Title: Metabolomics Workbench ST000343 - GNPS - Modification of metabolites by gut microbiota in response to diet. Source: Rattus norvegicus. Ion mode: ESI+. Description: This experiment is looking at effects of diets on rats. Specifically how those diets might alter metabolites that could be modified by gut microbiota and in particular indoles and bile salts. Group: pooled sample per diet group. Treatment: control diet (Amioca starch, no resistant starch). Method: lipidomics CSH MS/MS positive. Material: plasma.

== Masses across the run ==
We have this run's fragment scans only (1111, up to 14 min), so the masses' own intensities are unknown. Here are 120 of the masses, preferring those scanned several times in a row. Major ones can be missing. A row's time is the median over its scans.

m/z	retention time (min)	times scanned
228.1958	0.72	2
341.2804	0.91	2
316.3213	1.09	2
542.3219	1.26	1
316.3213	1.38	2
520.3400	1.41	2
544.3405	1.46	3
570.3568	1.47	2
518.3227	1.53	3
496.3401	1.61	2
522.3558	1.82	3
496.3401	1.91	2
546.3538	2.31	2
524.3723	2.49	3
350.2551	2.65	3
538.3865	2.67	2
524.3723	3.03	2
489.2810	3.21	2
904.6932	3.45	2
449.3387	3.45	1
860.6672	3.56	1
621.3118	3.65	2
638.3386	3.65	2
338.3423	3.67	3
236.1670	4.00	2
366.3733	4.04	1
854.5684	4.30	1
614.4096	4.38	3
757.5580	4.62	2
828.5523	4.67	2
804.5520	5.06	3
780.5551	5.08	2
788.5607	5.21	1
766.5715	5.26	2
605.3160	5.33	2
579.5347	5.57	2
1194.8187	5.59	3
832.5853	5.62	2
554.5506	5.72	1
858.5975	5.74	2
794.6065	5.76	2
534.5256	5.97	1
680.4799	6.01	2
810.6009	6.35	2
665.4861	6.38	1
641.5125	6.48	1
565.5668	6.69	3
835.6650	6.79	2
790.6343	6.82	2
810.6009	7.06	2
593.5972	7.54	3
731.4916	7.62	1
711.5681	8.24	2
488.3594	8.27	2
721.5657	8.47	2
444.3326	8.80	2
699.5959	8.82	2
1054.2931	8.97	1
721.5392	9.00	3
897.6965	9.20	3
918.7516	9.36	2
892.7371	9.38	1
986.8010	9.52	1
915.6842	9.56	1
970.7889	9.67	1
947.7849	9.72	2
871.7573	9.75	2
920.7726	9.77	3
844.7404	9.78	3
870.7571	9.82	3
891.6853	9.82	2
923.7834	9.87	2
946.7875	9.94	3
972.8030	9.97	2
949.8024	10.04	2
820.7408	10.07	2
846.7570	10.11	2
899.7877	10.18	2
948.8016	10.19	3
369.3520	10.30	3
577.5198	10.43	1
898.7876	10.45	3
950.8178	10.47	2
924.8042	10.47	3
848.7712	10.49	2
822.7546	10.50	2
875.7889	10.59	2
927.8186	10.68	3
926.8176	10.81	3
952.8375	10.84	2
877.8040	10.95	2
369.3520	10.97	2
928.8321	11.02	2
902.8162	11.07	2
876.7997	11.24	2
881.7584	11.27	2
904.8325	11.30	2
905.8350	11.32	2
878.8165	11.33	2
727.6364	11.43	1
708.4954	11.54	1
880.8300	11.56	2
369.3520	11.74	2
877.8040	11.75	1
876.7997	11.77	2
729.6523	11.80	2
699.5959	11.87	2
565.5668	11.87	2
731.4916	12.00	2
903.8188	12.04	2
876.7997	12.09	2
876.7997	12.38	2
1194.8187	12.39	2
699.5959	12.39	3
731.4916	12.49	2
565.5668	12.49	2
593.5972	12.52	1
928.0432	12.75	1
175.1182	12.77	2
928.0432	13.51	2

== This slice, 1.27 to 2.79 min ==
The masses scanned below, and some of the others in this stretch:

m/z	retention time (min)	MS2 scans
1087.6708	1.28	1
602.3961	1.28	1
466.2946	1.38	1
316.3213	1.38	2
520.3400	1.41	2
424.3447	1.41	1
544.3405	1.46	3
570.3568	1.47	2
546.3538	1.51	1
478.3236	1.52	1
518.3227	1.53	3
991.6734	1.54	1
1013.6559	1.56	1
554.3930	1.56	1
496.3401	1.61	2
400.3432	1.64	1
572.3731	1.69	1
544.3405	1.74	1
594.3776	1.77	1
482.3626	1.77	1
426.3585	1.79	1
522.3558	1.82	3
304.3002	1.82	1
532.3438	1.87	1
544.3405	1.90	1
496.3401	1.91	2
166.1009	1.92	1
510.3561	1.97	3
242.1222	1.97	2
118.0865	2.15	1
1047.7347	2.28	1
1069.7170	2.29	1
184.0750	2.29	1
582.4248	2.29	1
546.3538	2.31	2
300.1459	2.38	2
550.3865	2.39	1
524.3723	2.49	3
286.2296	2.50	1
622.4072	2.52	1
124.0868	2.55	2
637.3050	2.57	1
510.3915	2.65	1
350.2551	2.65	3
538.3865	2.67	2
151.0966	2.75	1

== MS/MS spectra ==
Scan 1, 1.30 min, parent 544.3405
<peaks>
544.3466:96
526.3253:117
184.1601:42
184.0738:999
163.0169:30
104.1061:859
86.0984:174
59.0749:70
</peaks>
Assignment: lysophosphatidylcholine; LPC 20:4; C28H50NO7P; [M+H]+.
Peaks:
104.1061 C5H14NO+

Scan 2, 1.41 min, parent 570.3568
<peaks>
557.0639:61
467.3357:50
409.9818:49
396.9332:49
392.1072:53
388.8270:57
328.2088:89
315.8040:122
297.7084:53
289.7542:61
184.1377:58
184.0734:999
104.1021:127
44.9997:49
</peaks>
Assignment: Best ion formula, uncertain: C30H53NO7P+. Confidence 0.79. Class: Glycerophospholipids.
Peaks:
184.0734 C5H15NO4P+

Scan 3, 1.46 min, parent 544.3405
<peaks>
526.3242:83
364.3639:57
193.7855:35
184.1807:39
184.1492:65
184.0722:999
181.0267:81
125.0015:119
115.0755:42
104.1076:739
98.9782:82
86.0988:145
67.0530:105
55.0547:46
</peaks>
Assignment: Fragments are those of a lysophosphatidylcholine. Mass fits LPC 20:4, C28H50NO7P, as [M+H]+.
Peaks:
55.0547 C4H7+
104.1076 C5H14NO+
115.0755 C6H11O2+
184.0722 C5H15NO4P+

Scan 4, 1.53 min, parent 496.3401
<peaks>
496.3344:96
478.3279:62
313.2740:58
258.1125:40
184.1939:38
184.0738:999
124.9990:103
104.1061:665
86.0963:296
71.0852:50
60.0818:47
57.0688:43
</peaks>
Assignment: LPC 16:0, C24H50NO7P, [M+H]+; lysophosphatidylcholine by its class-specific fragments.
Peaks:
57.0688 C4H9+
71.0852 C5H11+
86.0963 C5H12N+
104.1061 C5H14NO+
124.9990 C2H6O4P+
313.2740 C19H37O3+
478.3279 C24H49NO6P+
496.3344 precursor

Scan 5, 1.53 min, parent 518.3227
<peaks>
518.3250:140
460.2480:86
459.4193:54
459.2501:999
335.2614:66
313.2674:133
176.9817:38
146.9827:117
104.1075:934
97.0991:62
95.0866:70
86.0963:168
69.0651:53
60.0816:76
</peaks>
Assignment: Appears at about the same time as scan 4, and the two masses fit one molecule, C24H50NO7P, as [M+H]+ there and [M+Na]+ here. So this ion is probably C24H50NNaO7P+.

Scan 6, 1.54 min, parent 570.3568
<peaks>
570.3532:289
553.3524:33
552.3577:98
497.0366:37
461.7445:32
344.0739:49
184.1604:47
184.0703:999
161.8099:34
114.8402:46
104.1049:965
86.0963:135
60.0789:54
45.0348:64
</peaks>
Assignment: Ion formula C30H53NO7P+; adduct and structure open. A better scan would help confirm this.

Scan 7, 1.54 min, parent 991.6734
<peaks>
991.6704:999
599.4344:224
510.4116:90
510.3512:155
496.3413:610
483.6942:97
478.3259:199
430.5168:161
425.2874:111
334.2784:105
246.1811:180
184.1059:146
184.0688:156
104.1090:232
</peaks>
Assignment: Elutes with scan 4, and together they fit one molecule, C24H50NO7P, as [M+H]+ there and [2M+H]+ here. That would make the ion C48H101N2O14P2+.
Peaks:
425.2874 C24H41O6+
478.3259 C24H49NO6P+
496.3413 C31H46NO4+
599.4344 C30H63O11+
991.6704 precursor

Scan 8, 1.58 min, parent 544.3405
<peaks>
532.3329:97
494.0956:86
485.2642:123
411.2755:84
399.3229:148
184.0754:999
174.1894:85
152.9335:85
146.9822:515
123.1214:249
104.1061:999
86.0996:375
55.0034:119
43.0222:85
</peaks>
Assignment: Tentatively the lipid LPC 20:4 (C28H50NO7P, [M+H]+). Confidence 0.58.
Peaks:
104.1061 C5H14NO+
184.0754 C12H10NO+
485.2642 C25H42O7P+

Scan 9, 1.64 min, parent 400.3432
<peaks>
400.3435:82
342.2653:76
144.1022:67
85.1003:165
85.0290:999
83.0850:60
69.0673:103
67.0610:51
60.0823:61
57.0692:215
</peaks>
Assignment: Small ions: 85.1003 C6H13+, 83.0850 C6H11+, 57.0692 C4H9+.

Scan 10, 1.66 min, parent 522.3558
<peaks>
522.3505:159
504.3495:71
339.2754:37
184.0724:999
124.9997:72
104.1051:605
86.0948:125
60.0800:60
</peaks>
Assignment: Ion formula C26H53NO7P+; adduct and structure open. Confidence 1.00. Class: Glycerophospholipids.
Peaks:
60.0800 C3H10N+
124.9997 C2H6O4P+
184.0724 C5H15NO4P+
522.3505 precursor

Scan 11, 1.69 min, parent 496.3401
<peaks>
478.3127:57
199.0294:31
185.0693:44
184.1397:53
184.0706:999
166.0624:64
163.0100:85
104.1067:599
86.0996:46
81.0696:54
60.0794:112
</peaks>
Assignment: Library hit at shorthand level: LPC 16:0 | C24H50NO7P | [M+H]+. The spectrum gives chain length, not branching or attachment site. (lysophosphatidylcholine).
Peaks:
104.1067 C5H14NO+
166.0624 C5H13NO3P+

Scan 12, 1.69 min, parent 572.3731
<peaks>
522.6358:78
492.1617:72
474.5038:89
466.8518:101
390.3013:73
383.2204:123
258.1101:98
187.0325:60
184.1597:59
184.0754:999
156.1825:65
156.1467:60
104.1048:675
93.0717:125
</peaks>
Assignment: Best ion formula, uncertain: C30H55NO7P+. Confidence 0.80. Class: Glycerophospholipids.
Peaks:
184.0754 C12H10NO+
258.1101 C8H21NO6P+
383.2204 C20H34NO4P+•

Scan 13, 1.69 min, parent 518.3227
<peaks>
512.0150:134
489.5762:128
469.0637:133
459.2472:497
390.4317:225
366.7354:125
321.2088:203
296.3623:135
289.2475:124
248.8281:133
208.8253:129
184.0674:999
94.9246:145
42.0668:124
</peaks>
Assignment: Elutes with scan 4, and the two masses fit one molecule, C24H50NO7P, as [M+H]+ there and [M+Na]+ here. So this ion is probably C24H50NNaO7P+.

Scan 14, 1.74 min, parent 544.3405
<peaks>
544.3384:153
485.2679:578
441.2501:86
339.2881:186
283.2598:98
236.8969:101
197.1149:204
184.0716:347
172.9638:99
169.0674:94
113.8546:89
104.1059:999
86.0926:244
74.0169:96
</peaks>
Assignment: Tentatively the lipid LPC 20:4 (C28H50NO7P, [M+H]+). Confidence 0.62.
Peaks:
104.1059 C5H14NO+
339.2881 C21H39O3+
544.3384 precursor

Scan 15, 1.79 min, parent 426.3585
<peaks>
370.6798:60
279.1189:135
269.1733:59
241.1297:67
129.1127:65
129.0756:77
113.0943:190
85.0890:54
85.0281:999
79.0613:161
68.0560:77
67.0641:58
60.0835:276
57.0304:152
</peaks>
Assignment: Ion formula C25H48NO4+; adduct and structure open. Confidence 0.97. Class: Fatty Acyls.
Peaks:
85.0281 C4H5O2+
269.1733 C15H25O4+

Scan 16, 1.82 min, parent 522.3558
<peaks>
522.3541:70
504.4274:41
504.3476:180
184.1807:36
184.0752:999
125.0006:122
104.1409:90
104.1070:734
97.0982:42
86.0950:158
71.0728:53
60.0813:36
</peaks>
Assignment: C26H52NO7P, seen as [M+H]+: LPC 18:1. Compound class: lysophosphatidylcholine.
Peaks:
60.0813 C3H10N+
104.1070 C5H14NO+
184.0752 C12H10NO+
522.3541 precursor

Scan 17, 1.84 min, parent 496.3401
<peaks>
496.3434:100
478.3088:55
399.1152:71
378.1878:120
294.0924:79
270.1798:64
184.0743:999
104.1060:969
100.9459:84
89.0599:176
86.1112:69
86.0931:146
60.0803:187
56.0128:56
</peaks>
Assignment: Ion formula C24H51NO7P+; adduct and structure open. Confidence 1.00. Class: Glycerophospholipids.
Peaks:
56.0128 C2H2NO+
60.0803 C3H10N+
104.1060 C5H14NO+
496.3434 precursor

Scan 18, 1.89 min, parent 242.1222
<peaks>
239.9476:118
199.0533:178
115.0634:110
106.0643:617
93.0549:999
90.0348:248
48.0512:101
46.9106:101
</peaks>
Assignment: Small ions: 93.0549 C3H9O3+.

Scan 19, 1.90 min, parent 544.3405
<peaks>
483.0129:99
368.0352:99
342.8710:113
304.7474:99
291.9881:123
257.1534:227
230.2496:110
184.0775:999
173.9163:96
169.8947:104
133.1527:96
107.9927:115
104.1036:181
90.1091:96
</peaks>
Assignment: Best ion formula, uncertain: C28H51NO7P+.

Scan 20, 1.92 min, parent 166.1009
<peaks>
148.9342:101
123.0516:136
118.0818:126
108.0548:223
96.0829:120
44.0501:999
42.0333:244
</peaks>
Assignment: Unassigned.

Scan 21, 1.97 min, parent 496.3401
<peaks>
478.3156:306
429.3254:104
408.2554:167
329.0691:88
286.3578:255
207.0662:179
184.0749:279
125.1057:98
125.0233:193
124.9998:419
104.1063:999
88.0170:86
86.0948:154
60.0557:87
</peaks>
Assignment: Ion formula C24H51NO7P+; adduct and structure open. Confidence 1.00. Class: Glycerophospholipids.
Peaks:
104.1063 C5H14NO+
124.9998 C2H6O4P+
125.0233 C6H5O3+
184.0749 C12H10NO+

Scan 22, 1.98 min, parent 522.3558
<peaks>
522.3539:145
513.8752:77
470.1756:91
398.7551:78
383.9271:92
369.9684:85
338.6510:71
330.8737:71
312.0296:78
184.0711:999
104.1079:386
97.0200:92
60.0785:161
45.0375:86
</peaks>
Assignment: Ion formula C26H53NO7P+; adduct and structure open.

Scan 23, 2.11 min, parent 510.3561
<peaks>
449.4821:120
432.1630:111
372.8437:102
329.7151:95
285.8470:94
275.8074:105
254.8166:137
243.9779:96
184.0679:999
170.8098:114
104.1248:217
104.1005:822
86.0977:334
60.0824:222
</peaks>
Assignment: Best ion formula, uncertain: C25H53NO7P+. Much of the strong signal is not assigned to this ion.

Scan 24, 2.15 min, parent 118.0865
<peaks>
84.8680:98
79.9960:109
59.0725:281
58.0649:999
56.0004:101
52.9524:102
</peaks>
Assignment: Ion formula C5H12NO2+; adduct and structure open. Confidence 1.00. Class: Carboxylic acids and derivatives.
Peaks:
58.0649 C3H8N+

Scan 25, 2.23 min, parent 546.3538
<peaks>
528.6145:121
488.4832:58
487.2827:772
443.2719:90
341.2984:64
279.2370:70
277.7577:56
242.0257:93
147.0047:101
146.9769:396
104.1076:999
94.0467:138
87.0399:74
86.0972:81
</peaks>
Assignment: Ion formula C26H54NNaO7P+; adduct and structure open. A better scan would help confirm this.

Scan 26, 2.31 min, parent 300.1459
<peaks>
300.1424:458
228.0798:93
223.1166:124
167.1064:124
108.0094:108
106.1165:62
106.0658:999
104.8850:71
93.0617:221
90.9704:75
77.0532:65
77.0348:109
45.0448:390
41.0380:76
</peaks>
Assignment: Small ions: 167.1064 C10H15O2+, 41.0380 C3H5+.

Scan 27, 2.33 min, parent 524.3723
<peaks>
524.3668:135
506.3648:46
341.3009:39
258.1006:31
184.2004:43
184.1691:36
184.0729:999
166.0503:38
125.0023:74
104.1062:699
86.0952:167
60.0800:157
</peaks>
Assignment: [M+H]+ of LPC 18:0, C26H54NO7P (rule-based lipid annotation). Branching and the place of the chain on the backbone are not determined.
Peaks:
60.0800 C3H10N+
86.0952 C5H12N+
104.1062 C5H14NO+
184.0729 C5H15NO4P+
524.3668 precursor

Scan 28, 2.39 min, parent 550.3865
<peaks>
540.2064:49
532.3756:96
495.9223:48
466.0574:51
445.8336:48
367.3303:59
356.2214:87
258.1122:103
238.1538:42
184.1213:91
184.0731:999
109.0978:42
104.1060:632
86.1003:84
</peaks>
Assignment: [M+H]+ of LPC 20:1, C28H56NO7P (rule-based lipid annotation).
Peaks:
104.1060 C5H14NO+
184.0731 C5H15NO4P+
532.3756 C28H55NO6P+

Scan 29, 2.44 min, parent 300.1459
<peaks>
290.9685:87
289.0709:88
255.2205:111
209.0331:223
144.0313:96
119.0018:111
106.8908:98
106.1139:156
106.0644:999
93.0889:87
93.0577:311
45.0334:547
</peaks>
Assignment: Small ions: 106.0644 C7H8N+, 45.0334 C2H5O+.

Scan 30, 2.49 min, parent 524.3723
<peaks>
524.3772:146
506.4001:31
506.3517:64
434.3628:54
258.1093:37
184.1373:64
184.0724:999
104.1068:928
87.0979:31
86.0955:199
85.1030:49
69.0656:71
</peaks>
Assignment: Level 3: LPC 18:0 | C26H54NO7P | [M+H]+.
Peaks:
86.0955 C5H12N+
104.1068 C5H14NO+
184.0724 C5H15NO4P+

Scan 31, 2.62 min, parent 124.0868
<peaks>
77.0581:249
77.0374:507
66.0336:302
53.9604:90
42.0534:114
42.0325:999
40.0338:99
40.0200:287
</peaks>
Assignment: Ion formula C6H10N3+; adduct and structure open. A better scan would help confirm this.

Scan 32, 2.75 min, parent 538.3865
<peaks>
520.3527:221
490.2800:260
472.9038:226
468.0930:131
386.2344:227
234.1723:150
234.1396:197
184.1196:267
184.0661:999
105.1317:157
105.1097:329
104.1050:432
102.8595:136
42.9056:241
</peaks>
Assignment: Best ion formula, uncertain: C27H57NO7P+. Much of the strong signal is not assigned to this ion.

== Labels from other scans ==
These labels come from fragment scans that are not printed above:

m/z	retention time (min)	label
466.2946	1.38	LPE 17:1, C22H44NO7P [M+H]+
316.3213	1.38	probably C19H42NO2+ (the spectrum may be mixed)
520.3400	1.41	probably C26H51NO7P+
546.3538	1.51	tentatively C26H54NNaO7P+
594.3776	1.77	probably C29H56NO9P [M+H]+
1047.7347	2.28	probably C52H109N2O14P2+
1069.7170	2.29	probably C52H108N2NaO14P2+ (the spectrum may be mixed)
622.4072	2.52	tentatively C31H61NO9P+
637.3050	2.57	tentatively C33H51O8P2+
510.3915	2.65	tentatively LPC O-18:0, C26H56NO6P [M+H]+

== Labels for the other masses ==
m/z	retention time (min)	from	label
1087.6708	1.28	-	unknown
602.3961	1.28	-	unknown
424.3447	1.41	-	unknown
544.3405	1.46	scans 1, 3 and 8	LPC 20:4, C28H50NO7P [M+H]+
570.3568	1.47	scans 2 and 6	tentatively C30H53NO7P+
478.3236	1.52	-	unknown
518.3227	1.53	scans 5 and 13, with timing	probably [M+Na]+ of the molecule that gives 496.3401 (LPC 16:0)
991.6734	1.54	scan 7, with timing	probably [2M+H]+ of the molecule that gives 496.3401 (LPC 16:0)
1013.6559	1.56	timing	probably [2M+Na]+ of the molecule that gives 496.3401 (LPC 16:0)
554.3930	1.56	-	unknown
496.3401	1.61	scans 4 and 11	LPC 16:0, C24H50NO7P [M+H]+
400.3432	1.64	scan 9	unknown
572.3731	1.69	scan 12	tentatively C30H55NO7P+
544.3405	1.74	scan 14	tentatively LPC 20:4, C28H50NO7P [M+H]+
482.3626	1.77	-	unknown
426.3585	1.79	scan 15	C25H48NO4+
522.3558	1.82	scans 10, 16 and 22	putatively LPC 18:1, C26H52NO7P [M+H]+
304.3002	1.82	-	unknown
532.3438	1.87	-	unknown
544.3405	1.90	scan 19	tentatively C28H51NO7P+
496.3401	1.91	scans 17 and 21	C24H51NO7P+
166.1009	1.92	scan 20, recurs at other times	unknown (perhaps background, or a peak's tail)
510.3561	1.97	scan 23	tentatively C25H53NO7P+ (the spectrum may be mixed)
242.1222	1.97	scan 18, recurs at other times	unknown (perhaps background, or a peak's tail)
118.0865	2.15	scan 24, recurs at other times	C5H12NO2+ (perhaps background, or a peak's tail)
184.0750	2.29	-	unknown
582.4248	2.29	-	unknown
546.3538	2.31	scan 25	probably C26H54NNaO7P+
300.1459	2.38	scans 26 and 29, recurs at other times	unknown (perhaps background, or a peak's tail)
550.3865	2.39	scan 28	LPC 20:1, C28H56NO7P [M+H]+
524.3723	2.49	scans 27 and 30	LPC 18:0, C26H54NO7P [M+H]+
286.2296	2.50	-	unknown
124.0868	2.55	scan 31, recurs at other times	probably C6H10N3+ (perhaps background, or a peak's tail)
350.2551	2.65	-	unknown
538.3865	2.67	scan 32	tentatively C27H57NO7P+ (the spectrum may be mixed)
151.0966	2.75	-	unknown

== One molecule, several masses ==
- At 1.61 min, 4 masses probably come from one molecule, LPC 16:0 (C24H50NO7P): 496.3401 [M+H]+, 518.3227 [M+Na]+, 991.6734 [2M+H]+ and 1013.6559 [2M+Na]+.